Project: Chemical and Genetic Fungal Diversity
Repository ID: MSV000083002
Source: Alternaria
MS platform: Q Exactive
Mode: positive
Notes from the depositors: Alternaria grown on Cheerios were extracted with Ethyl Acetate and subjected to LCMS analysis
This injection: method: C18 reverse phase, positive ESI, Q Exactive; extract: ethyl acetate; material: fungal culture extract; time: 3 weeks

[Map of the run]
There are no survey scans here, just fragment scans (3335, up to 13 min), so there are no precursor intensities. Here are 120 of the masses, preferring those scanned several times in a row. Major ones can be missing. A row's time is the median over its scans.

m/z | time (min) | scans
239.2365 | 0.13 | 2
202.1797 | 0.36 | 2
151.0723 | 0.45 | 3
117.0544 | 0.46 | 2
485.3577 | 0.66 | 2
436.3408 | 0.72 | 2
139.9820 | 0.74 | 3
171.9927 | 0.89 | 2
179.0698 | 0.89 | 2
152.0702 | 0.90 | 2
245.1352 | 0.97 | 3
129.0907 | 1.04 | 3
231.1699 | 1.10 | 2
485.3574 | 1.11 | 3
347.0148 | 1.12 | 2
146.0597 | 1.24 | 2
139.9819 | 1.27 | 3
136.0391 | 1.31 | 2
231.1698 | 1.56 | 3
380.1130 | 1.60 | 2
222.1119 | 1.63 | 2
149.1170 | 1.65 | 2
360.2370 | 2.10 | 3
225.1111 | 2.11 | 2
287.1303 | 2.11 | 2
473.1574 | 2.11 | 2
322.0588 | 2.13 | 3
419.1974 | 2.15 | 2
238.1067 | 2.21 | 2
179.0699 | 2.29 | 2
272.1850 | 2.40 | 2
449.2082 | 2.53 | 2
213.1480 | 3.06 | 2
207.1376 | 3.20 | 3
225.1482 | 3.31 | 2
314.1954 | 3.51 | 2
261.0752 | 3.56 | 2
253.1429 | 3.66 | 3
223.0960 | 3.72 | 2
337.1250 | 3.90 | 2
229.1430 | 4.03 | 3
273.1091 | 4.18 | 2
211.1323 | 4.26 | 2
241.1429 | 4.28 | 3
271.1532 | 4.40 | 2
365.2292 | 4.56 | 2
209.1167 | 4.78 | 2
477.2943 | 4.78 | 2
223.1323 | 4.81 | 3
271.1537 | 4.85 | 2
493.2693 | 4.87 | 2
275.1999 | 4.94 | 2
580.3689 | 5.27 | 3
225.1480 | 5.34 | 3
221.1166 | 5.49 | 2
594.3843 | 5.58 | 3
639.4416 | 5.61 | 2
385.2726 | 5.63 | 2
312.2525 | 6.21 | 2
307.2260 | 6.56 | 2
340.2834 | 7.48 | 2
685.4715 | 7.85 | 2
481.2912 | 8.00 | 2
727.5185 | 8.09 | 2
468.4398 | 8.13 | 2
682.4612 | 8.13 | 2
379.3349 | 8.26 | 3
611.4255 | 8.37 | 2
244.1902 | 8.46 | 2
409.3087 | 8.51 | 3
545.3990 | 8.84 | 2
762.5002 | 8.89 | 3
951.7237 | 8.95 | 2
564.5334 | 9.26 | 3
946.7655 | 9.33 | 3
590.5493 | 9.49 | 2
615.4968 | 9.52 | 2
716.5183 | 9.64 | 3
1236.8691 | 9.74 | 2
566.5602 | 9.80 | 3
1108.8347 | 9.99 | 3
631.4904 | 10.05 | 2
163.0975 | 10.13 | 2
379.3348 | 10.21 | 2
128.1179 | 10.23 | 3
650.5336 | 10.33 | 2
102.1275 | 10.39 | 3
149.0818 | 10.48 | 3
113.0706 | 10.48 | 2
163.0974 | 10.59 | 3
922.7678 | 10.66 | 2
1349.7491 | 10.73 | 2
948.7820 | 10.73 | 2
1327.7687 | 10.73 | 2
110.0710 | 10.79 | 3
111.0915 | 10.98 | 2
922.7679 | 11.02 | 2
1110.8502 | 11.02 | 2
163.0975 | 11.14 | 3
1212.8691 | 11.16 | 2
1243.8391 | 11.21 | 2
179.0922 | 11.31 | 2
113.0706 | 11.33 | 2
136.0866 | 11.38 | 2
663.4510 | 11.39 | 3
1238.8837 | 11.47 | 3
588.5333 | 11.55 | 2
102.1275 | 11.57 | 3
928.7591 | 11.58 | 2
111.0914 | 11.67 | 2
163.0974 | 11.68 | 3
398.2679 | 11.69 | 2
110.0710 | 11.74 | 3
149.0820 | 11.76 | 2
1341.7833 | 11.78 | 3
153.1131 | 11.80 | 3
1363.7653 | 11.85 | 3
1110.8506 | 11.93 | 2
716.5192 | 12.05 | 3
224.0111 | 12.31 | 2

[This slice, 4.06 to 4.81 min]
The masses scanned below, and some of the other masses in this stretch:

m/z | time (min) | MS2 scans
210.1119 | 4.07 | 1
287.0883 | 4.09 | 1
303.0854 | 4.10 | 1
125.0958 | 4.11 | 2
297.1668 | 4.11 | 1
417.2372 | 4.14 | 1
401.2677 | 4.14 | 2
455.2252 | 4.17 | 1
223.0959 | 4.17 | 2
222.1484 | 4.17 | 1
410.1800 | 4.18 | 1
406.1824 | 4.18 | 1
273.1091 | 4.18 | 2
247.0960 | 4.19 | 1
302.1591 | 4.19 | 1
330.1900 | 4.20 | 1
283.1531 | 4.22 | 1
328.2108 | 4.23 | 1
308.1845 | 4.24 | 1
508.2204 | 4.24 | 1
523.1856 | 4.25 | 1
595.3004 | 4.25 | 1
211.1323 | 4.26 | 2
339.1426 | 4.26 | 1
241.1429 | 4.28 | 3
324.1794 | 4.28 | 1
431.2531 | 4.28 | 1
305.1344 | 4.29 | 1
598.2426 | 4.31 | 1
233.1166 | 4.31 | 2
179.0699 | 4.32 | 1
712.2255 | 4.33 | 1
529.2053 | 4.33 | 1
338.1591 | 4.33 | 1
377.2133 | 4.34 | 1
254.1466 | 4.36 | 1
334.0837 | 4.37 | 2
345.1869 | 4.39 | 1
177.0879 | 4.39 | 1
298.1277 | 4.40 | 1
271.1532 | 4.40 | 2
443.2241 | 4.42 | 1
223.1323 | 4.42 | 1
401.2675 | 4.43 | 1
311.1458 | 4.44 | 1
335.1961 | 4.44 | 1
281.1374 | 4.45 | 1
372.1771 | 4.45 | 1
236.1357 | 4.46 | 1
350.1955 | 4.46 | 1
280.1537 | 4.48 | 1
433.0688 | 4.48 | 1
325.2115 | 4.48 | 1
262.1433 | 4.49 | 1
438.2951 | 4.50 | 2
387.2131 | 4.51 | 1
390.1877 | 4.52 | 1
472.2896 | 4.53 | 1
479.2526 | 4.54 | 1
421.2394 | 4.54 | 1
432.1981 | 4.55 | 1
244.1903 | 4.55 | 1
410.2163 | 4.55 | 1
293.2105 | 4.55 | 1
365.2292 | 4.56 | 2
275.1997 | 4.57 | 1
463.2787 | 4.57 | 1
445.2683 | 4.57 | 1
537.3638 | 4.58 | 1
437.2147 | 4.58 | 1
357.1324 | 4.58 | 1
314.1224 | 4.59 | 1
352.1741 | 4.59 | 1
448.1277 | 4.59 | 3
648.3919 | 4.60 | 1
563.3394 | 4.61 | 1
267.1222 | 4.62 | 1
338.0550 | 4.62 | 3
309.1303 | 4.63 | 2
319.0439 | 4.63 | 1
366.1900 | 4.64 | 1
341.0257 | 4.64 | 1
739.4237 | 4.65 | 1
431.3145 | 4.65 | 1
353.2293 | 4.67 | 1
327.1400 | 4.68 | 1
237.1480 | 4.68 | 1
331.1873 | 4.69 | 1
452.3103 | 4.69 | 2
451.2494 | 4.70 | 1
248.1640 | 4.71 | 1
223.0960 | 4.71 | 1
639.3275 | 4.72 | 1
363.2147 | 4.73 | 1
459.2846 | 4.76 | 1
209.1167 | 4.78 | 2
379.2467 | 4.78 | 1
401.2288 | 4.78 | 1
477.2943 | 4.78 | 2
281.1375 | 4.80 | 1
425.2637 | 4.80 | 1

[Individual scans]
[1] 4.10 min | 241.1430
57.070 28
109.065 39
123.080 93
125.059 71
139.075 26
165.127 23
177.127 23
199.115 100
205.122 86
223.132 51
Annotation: C13H21O4+; most likely C13H20O4 as [M+H]+. No structure assigned. Confidence 0.89.
Assigned peaks:
  57.070 C4H9+
  109.065 C7H9O+
  123.080 C8H11O+
  125.059 C7H9O2+
  139.075 C8H11O2+
  165.127 C11H17O+ (C2H4O3 lost)
  177.127 C12H17O+ (CH2O2 + H2O lost)
  205.122 C13H17O2+ (2 H2O lost)
  223.132 C13H19O3+ (H2O lost)

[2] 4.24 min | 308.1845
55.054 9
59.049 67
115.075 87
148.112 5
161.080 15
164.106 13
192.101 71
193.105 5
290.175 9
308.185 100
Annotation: C17H26NO4+; most likely C17H25NO4 as [M+H]+. No structure assigned. Confidence 0.83.
Assigned peaks:
  55.054 C4H7+
  59.049 C3H7O+
  115.075 C6H11O2+
  148.112 C10H14N+
  161.080 C7H13O4+
  164.106 C10H14NO+
  192.101 C11H14NO2+
  290.175 C17H24NO3+ (H2O lost)
  308.185 C17H26NO4+ precursor

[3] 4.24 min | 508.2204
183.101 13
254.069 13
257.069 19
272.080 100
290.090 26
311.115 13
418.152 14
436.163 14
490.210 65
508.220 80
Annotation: Losses from the precursor: H2O to 490.210.

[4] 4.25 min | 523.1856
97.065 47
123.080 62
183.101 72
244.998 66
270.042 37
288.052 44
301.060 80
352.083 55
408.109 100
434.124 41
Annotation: Small ions: 123.080 C8H11O+, 97.065 C6H9O+.

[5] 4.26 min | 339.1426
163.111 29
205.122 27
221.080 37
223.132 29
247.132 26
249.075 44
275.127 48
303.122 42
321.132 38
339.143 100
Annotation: C17H23O7+; most likely C17H22O7 as [M+H]+. No structure assigned. Confidence 0.94.
Assigned peaks:
  163.111 C11H15O+
  205.122 C13H17O2+
  221.080 C12H13O4+
  223.132 C13H19O3+
  247.132 C15H19O3+ (C2H4O4 lost)
  249.075 C13H13O5+ (C4H10O2 lost)
  275.127 C16H19O4+ (CH2O2 + H2O lost)
  303.122 C17H19O5+ (2 H2O lost)
  321.132 C17H21O6+ (H2O lost)
  339.143 C17H23O7+ precursor

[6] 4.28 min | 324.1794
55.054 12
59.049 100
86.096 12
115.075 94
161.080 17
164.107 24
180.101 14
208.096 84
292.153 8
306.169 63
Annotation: Composition C17H26NO5+; not identified further. Confidence 1.00.
Assigned peaks:
  55.054 C4H7+
  59.049 C3H7O+
  86.096 C5H12N+
  115.075 C6H11O2+
  161.080 C7H13O4+
  164.107 C10H14NO+
  180.101 C10H14NO2+
  208.096 C11H14NO3+
  292.153 C16H22NO4+ (CH4O lost)
  306.169 C17H24NO4+ (H2O lost)

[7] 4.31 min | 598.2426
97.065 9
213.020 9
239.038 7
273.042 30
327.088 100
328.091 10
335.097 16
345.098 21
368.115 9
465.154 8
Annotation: Small ions: 97.065 C6H9O+.

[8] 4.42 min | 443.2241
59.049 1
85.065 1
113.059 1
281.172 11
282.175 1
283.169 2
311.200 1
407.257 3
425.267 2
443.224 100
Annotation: Losses from the precursor: C6H10O5 to 281.172. Small ions: 113.059 C6H9O2+, 85.065 C5H9O+, 59.049 C3H7O+.

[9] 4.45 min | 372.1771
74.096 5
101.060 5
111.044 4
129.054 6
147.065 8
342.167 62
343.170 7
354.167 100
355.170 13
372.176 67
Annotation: Best ion formula, uncertain: C19H27NNaO5+. Confidence 0.51.
Assigned peaks:
  74.096 C4H12N+
  101.060 C5H9O2+
  129.054 C6H9O3+
  147.065 C6H11O4+
  342.167 C18H25NNaO4+ (CH2O lost)
  354.167 C19H25NNaO4+ (H2O lost)
  372.176 C19H27NNaO5+ precursor

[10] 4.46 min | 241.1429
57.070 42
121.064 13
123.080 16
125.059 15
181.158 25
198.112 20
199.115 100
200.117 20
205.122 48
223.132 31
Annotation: C13H21O4+; most likely C13H20O4 as [M+H]+. No structure assigned. Confidence 0.88.
Assigned peaks:
  57.070 C4H9+
  121.064 C8H9O+
  123.080 C8H11O+
  125.059 C7H9O2+
  205.122 C13H17O2+ (2 H2O lost)
  223.132 C13H19O3+ (H2O lost)

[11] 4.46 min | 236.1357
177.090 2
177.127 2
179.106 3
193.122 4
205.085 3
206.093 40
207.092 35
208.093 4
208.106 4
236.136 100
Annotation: Best ion formula, uncertain: C14H19O3+. The selected precursor is its M+1 isotope peak.

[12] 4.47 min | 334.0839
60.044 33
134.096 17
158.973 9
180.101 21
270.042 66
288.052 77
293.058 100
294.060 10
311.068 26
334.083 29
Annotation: Small ions: 134.096 C9H12N+, 60.044 C2H6NO+.

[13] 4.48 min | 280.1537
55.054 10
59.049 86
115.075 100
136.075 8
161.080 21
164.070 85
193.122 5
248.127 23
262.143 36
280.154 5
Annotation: Composition C15H22NO4+; not identified further. Confidence 1.00. Likely class: Benzene and substituted derivatives.
Assigned peaks:
  55.054 C4H7+
  59.049 C3H7O+
  115.075 C6H11O2+
  136.075 C8H10NO+
  161.080 C7H13O4+
  164.070 C9H10NO2+
  193.122 C12H17O2+ (C3H5NO2 lost)
  248.127 C14H18NO3+ (CH4O lost)
  262.143 C15H20NO3+ (H2O lost)
  280.154 C15H22NO4+ precursor

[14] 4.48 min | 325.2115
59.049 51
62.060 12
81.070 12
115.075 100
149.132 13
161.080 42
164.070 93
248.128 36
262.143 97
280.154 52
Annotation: Best ion formula, uncertain: C17H29N2O4+. This ion alone may not settle the call. Confidence 0.51.
Assigned peaks:
  59.049 C3H7O+
  62.060 C2H8NO+
  81.070 C6H9+
  115.075 C6H11O2+
  149.132 C11H17+
  161.080 C7H13O4+
  164.070 C9H10NO2+
  248.128 C14H18NO3+
  262.143 C15H20NO3+
  280.154 C15H22NO4+ (C2H7N lost)

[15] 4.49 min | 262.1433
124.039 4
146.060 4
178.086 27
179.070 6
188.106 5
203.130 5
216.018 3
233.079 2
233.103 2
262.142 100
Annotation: Best ion formula, uncertain: C15H20NO3+. Confidence 0.78.
Assigned peaks:
  124.039 C6H6NO2+
  146.060 C9H8NO+
  178.086 C10H12NO2+ (C5H8O lost)
  179.070 C10H11O3+ (C5H9N lost)
  188.106 C12H14NO+ (C3H6O2 lost)
  203.130 C13H17NO+•
  262.142 C15H20NO3+ precursor

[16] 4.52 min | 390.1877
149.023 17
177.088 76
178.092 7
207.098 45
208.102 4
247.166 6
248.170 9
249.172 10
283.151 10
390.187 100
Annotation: Ranked ion formulas (unconfirmed): C19H29NNaO6+ 0.26.

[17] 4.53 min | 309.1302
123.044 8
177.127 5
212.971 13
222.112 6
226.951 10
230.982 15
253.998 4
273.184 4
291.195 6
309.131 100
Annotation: Best ion formula, uncertain: C14H22NaO6+. This scan alone may not settle the call.

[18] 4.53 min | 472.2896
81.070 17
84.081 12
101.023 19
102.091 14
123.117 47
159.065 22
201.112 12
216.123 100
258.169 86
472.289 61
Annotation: Best ion formula, uncertain: C24H42NO8+. This scan alone may not settle the call. Confidence 0.76.
Assigned peaks:
  81.070 C6H9+
  84.081 C5H10N+
  101.023 C4H5O3+
  102.091 C5H12NO+
  123.117 C9H15+
  159.065 C7H11O4+
  201.112 C10H17O4+
  216.123 C10H18NO4+
  258.169 C13H24NO4+
  472.289 C24H42NO8+ precursor

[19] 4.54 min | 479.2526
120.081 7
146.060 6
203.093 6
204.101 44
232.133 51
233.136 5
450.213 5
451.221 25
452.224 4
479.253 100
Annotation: Composition C28H35N2O5+; not identified further. Confidence 0.93.
Assigned peaks:
  120.081 C8H10N+
  146.060 C9H8NO+
  203.093 C12H13NO2+•
  204.101 C12H14NO2+
  232.133 C14H18NO2+
  451.221 C26H31N2O5+ (C2H4 lost)
  479.253 C28H35N2O5+ precursor

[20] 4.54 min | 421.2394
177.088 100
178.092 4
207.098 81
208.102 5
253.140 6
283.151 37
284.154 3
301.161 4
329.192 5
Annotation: Likely COCOCN(COC)c1nc(N(COC)COC)nc(N(COC)COC)n1 (C16H32N6O7, [M+H]+). Confidence 0.76. Likely class: Organonitrogen compounds.
Assigned peaks:
  177.088 C7H9N6+
  207.098 C8H11N6O+
  329.192 C13H25N6O4+ (C3H8O3 lost)
Ranked candidates for C16H32N6O7 [M+H]+:
  COCOCN(COC)c1nc(N(COC)COC)nc(N(COC)COC)n1: 0.76
  not listed: 0.24

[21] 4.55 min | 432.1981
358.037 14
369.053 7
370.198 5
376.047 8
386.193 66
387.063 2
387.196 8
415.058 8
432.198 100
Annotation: Ranked ion formulas (unconfirmed): C21H31NNaO7+ 0.09. Losses from the precursor: CH2O2 to 386.193.

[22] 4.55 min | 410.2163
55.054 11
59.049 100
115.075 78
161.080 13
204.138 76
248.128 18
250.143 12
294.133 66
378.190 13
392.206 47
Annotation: C21H32NO7+; most likely C21H31NO7 as [M+H]+. No structure assigned. Confidence 0.82.
Assigned peaks:
  55.054 C4H7+
  59.049 C3H7O+
  115.075 C6H11O2+
  161.080 C7H13O4+
  204.138 C13H18NO+
  248.128 C14H18NO3+
  250.143 C14H20NO3+
  294.133 C15H20NO5+
  378.190 C20H28NO6+ (CH4O lost)
  392.206 C21H30NO6+ (H2O lost)

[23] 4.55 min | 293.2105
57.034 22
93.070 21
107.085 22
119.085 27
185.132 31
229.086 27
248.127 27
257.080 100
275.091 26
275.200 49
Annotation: Composition C18H29O3+; not identified further. Confidence 1.00.
Assigned peaks:
  57.034 C3H5O+
  93.070 C7H9+
  107.085 C8H11+
  119.085 C9H11+
  275.200 C18H27O2+ (H2O lost)

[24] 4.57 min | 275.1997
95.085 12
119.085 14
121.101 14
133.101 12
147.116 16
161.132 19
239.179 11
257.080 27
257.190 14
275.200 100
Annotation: Composition C18H27O2+; not identified further. Confidence 1.00. Likely class: Fatty Acyls.
Assigned peaks:
  95.085 C7H11+
  119.085 C9H11+
  121.101 C9H13+
  133.101 C10H13+
  147.116 C11H15+
  161.132 C12H17+
  239.179 C18H23+ (2 H2O lost)
  257.190 C18H25O+ (H2O lost)
  275.200 C18H27O2+ precursor

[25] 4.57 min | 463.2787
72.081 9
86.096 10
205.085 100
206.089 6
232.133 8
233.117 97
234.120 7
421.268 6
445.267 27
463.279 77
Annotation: Best ion formula, uncertain: C25H39N2O6+. Confidence 0.78.
Assigned peaks:
  72.081 C4H10N+
  86.096 C5H12N+
  205.085 C12H13O3+
  232.133 C14H18NO2+
  233.117 C14H17O3+
  421.268 C23H37N2O5+ (C2H2O lost)
  445.267 C25H37N2O5+ (H2O lost)
  463.279 C25H39N2O6+ precursor

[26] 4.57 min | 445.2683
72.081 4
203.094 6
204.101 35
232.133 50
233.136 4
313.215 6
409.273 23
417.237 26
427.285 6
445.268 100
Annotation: Best ion formula, uncertain: C25H37N2O5+. Confidence 0.58.
Assigned peaks:
  72.081 C4H10N+
  203.094 C12H13NO2+•
  204.101 C12H14NO2+
  232.133 C14H18NO2+
  313.215 C21H29O2+
  417.237 C23H33N2O5+ (C2H4 lost)
  445.268 C25H37N2O5+ precursor

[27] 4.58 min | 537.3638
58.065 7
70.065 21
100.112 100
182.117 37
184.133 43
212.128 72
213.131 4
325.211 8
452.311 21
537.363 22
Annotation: C28H49N4O6+; most likely C28H48N4O6 as [M+H]+. No structure assigned. Confidence 0.93. Likely class: Peptidomimetics.
Assigned peaks:
  58.065 C3H8N+
  70.065 C4H8N+
  100.112 C6H14N+
  182.117 C10H16NO2+
  184.133 C10H18NO2+
  212.128 C11H18NO3+
  325.211 C17H29N2O4+
  452.311 C24H42N3O5+ (C4H7NO lost)
  537.363 C28H49N4O6+ precursor

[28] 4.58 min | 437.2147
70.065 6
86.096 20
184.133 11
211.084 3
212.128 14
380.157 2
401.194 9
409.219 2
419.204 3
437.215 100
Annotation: [M+Na]+ of C22H30N4O4; probably Tentoxin, CC(C)CC1NC(=O)C(C)N(C)C(=O)CNC(=O)C(=Cc2ccccc2)N(C)C1=O or a near isomer. Confidence 0.81. Likely class: Carboxylic acids and derivatives.
Assigned peaks:
  70.065 C4H8N+
  86.096 C5H12N+
  184.133 C10H18NO2+
  211.084 C11H12N2NaO+
  212.128 C11H18NO3+
  380.157 C19H23N3NaO4+ (C3H7N lost)
  409.219 C21H30N4NaO3+ (CO lost)
  419.204 C22H28N4NaO3+ (H2O lost)
  437.215 C22H30N4NaO4+ precursor

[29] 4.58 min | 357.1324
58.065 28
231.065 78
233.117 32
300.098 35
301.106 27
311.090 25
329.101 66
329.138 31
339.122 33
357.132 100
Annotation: Composition C20H21O6+; not identified further. Confidence 0.99.
Assigned peaks:
  231.065 C13H11O4+
  233.117 C14H17O3+
  300.098 C17H16O5+•
  301.106 C17H17O5+ (C3H4O lost)
  311.090 C18H15O5+ (C2H6O lost)
  329.101 C18H17O6+ (C2H4 lost)
  329.138 C19H21O5+ (CO lost)
  339.122 C20H19O5+ (H2O lost)
  357.132 C20H21O6+ precursor

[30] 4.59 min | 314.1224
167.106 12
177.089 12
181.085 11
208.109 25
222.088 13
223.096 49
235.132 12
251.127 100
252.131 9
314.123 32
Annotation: Best ion formula, uncertain: C14H20NO7+. This ion alone may not settle the call.

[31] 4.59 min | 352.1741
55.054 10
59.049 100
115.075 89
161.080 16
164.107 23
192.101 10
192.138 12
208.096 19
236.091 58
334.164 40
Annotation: C18H26NO6+; most likely C18H25NO6 as [M+H]+. No structure assigned. Confidence 0.91.
Assigned peaks:
  55.054 C4H7+
  59.049 C3H7O+
  115.075 C6H11O2+
  161.080 C7H13O4+
  164.107 C10H14NO+
  192.101 C11H14NO2+
  192.138 C12H18NO+
  208.096 C11H14NO3+
  236.091 C12H14NO4+
  334.164 C18H24NO5+ (H2O lost)

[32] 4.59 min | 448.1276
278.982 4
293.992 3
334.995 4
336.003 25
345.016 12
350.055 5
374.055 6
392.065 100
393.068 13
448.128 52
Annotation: Likely metal adduct ion. Confidence 0.50.

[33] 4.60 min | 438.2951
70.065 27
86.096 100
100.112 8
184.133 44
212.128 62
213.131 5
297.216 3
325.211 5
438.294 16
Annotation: C23H40N3O5+; most likely C23H39N3O5 as [M+H]+. No structure assigned. Confidence 0.82. Likely class: Peptidomimetics.
Assigned peaks:
  70.065 C4H8N+
  86.096 C5H12N+
  100.112 C6H14N+
  184.133 C10H18NO2+
  212.128 C11H18NO3+
  325.211 C17H29N2O4+
  438.294 C23H40N3O5+ precursor

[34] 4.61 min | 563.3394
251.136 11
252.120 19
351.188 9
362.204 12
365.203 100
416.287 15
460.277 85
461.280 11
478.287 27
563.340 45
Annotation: C27H48N4NaO7+; most likely C27H48N4O7 as [M+Na]+. No structure assigned. Confidence 0.81.
Assigned peaks:
  251.136 C11H20N2NaO3+
  252.120 C11H19NNaO4+
  351.188 C16H28N2NaO5+
  362.204 C17H29N3NaO4+
  416.287 C22H39N3NaO3+
  460.277 C23H39N3NaO5+
  478.287 C23H41N3NaO6+ (C4H7NO lost)
  563.340 C27H48N4NaO7+ precursor

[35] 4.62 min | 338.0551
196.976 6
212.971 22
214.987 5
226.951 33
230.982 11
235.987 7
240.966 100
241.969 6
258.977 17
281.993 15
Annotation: Likely inorganic or metal-containing ion. Confidence 0.80.

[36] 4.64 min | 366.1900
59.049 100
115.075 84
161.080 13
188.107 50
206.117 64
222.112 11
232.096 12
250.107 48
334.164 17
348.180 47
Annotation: C19H28NO6+; most likely C19H27NO6 as [M+H]+. No structure assigned. Confidence 0.95.
Assigned peaks:
  59.049 C3H7O+
  115.075 C6H11O2+
  161.080 C7H13O4+
  188.107 C12H14NO+
  206.117 C12H16NO2+
  222.112 C12H16NO3+
  232.096 C13H14NO3+
  250.107 C13H16NO4+
  334.164 C18H24NO5+ (CH4O lost)
  348.180 C19H26NO5+ (H2O lost)

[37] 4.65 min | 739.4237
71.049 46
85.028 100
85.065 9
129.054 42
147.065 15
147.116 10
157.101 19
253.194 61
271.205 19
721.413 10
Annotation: Tentatively CC1OC(OC2C(OC3CCC4(C)C(=CCC5C4CCC4(C)C5CC5OC6(CCC(CO)CO6)C(C)C54)C3)OC(CO)C(O)C2O)C(O)C(O)C1O or a related isomer (C39H62O13, [M+H]+). Confidence 0.52. Likely class: Steroids and steroid derivatives.
Assigned peaks:
  71.049 C4H7O+
  85.028 C4H5O2+
  85.065 C5H9O+
  129.054 C6H9O3+
  147.065 C6H11O4+
  147.116 C11H15+
  157.101 C12H13+
  253.194 C19H25+
  271.205 C19H27O+
  721.413 C39H61O12+ (H2O lost)

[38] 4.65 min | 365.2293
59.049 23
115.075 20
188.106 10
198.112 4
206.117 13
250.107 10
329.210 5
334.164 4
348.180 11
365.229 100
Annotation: Best ion formula, uncertain: C19H34NaO5+. This scan alone may not settle the call.

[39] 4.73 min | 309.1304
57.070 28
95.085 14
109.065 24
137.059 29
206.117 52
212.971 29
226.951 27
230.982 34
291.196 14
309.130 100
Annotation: Best ion formula, uncertain: C14H22NaO6+. This ion alone may not settle the call. Confidence 0.80.
Assigned peaks:
  57.070 C4H9+
  95.085 C7H11+
  109.065 C7H9O+
  137.059 C8H9O2+
  309.130 C14H22NaO6+ precursor

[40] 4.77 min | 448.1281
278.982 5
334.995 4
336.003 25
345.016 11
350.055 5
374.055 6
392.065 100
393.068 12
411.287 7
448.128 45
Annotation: Likely metal adduct ion. Confidence 0.50.

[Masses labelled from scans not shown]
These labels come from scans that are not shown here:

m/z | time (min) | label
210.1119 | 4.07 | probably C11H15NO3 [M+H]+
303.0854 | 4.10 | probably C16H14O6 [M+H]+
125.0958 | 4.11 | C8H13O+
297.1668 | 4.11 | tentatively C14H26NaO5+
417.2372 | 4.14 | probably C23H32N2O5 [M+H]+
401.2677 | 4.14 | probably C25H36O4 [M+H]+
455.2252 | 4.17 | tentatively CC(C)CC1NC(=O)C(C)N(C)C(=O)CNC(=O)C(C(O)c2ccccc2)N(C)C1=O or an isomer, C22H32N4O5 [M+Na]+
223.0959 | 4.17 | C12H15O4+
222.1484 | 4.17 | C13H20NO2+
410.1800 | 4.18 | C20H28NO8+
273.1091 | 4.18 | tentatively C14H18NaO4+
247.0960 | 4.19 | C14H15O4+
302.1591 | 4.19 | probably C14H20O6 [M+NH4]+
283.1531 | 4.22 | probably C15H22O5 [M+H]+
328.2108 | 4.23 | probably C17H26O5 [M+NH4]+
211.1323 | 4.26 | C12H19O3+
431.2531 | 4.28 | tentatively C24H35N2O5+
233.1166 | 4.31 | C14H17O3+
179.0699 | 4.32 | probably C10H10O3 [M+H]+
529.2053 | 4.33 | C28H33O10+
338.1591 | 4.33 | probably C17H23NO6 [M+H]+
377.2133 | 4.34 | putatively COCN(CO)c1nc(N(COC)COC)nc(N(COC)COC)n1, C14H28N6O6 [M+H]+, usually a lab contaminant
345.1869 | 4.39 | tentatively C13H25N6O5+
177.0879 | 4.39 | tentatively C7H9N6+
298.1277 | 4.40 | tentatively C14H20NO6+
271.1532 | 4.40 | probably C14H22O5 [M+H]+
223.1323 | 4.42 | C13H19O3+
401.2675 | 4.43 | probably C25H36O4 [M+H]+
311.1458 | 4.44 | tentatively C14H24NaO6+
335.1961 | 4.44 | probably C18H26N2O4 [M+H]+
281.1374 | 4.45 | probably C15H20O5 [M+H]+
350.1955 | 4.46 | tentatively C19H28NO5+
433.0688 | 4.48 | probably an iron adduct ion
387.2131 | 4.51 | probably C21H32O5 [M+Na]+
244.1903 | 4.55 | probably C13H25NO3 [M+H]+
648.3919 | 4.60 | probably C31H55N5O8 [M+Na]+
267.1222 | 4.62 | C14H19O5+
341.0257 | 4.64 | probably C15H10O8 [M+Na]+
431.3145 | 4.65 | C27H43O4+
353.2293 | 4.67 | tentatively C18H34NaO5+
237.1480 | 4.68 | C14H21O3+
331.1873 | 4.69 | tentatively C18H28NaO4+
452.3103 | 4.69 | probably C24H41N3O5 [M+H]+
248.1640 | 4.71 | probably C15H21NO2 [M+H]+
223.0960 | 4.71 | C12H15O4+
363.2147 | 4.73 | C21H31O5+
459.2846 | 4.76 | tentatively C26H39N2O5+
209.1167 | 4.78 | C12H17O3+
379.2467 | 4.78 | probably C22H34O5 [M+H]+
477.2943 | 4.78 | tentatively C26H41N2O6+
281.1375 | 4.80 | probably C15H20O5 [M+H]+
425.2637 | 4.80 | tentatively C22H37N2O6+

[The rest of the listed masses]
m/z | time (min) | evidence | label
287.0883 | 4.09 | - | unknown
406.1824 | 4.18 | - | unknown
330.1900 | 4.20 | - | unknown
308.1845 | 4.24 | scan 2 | probably C17H25NO4 [M+H]+
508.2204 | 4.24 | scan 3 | unknown
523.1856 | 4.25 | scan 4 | unknown
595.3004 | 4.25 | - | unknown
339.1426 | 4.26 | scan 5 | probably C17H22O7 [M+H]+
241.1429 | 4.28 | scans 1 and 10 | probably C13H20O4 [M+H]+
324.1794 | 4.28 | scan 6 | C17H26NO5+
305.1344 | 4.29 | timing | probably [M+Na]+ of the molecule that gives 283.1531 (C15H22O5)
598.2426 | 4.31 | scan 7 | unknown
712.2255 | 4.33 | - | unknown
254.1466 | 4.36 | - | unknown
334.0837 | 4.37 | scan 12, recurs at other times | unknown (perhaps background, or a peak's tail)
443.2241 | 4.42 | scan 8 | unknown
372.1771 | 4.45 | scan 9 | tentatively C19H27NNaO5+
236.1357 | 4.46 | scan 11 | perhaps an isotope peak of C14H19O3+
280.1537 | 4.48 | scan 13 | C15H22NO4+
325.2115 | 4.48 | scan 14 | tentatively C17H29N2O4+
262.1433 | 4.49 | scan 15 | tentatively C15H20NO3+
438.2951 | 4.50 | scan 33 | probably C23H39N3O5 [M+H]+
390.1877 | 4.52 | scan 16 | unknown
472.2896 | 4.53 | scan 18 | tentatively C24H42NO8+
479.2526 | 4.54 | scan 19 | C28H35N2O5+
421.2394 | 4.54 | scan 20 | likely COCOCN(COC)c1nc(N(COC)COC)nc(N(COC)COC)n1, C16H32N6O7 [M+H]+, usually a lab contaminant
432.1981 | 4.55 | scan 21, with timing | probably [M+Na]+ of the molecule that gives 410.2163 (C21H31NO7)
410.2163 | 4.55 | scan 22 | probably C21H31NO7 [M+H]+
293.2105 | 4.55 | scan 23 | C18H29O3+
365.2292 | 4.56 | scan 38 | tentatively C19H34NaO5+
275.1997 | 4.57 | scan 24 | C18H27O2+
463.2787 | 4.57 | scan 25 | tentatively C25H39N2O6+
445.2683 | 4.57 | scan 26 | tentatively C25H37N2O5+
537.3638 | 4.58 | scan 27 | probably C28H48N4O6 [M+H]+
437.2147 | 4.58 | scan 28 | likely Tentoxin or an isomer, C22H30N4O4 [M+Na]+
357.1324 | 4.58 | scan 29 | C20H21O6+
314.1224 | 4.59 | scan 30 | tentatively C14H20NO7+
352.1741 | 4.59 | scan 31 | probably C18H25NO6 [M+H]+
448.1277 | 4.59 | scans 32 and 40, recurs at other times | probably a metal adduct ion (perhaps background, or a peak's tail)
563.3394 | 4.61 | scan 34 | probably C27H48N4O7 [M+Na]+
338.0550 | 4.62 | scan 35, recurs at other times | probably an inorganic or metal-containing ion (perhaps background, or a peak's tail)
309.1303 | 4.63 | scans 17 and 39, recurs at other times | tentatively C14H22NaO6+ (perhaps background, or a peak's tail)
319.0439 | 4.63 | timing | probably [M+H]+ of the molecule that gives 341.0257 (C15H10O8)
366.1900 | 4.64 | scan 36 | probably C19H27NO6 [M+H]+
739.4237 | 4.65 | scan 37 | tentatively CC1OC(OC2C(OC3CCC4(C)C(=CCC5C4CCC4(C)C5CC5OC6(CCC(CO)CO6)C(C)C54)C3)OC(CO)C(O)C2O)C(O)C(O)C1O or an isomer, C39H62O13 [M+H]+
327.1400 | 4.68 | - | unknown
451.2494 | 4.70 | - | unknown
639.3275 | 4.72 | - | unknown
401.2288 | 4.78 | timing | probably [M+Na]+ of the molecule that gives 379.2467 (C22H34O5)

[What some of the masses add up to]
- At 4.22 min, 2 masses probably come from one molecule, C15H22O5: 283.1531 [M+H]+ and 305.1344 [M+Na]+.
- At 4.55 min, 2 masses probably come from one molecule, C21H31NO7: 410.2163 [M+H]+ and 432.1981 [M+Na]+.
- At 4.64 min, 2 masses probably come from one molecule, C15H10O8: 341.0257 [M+Na]+ and 319.0439 [M+H]+.
- At 4.78 min, 2 masses probably come from one molecule, C22H34O5: 379.2467 [M+H]+ and 401.2288 [M+Na]+.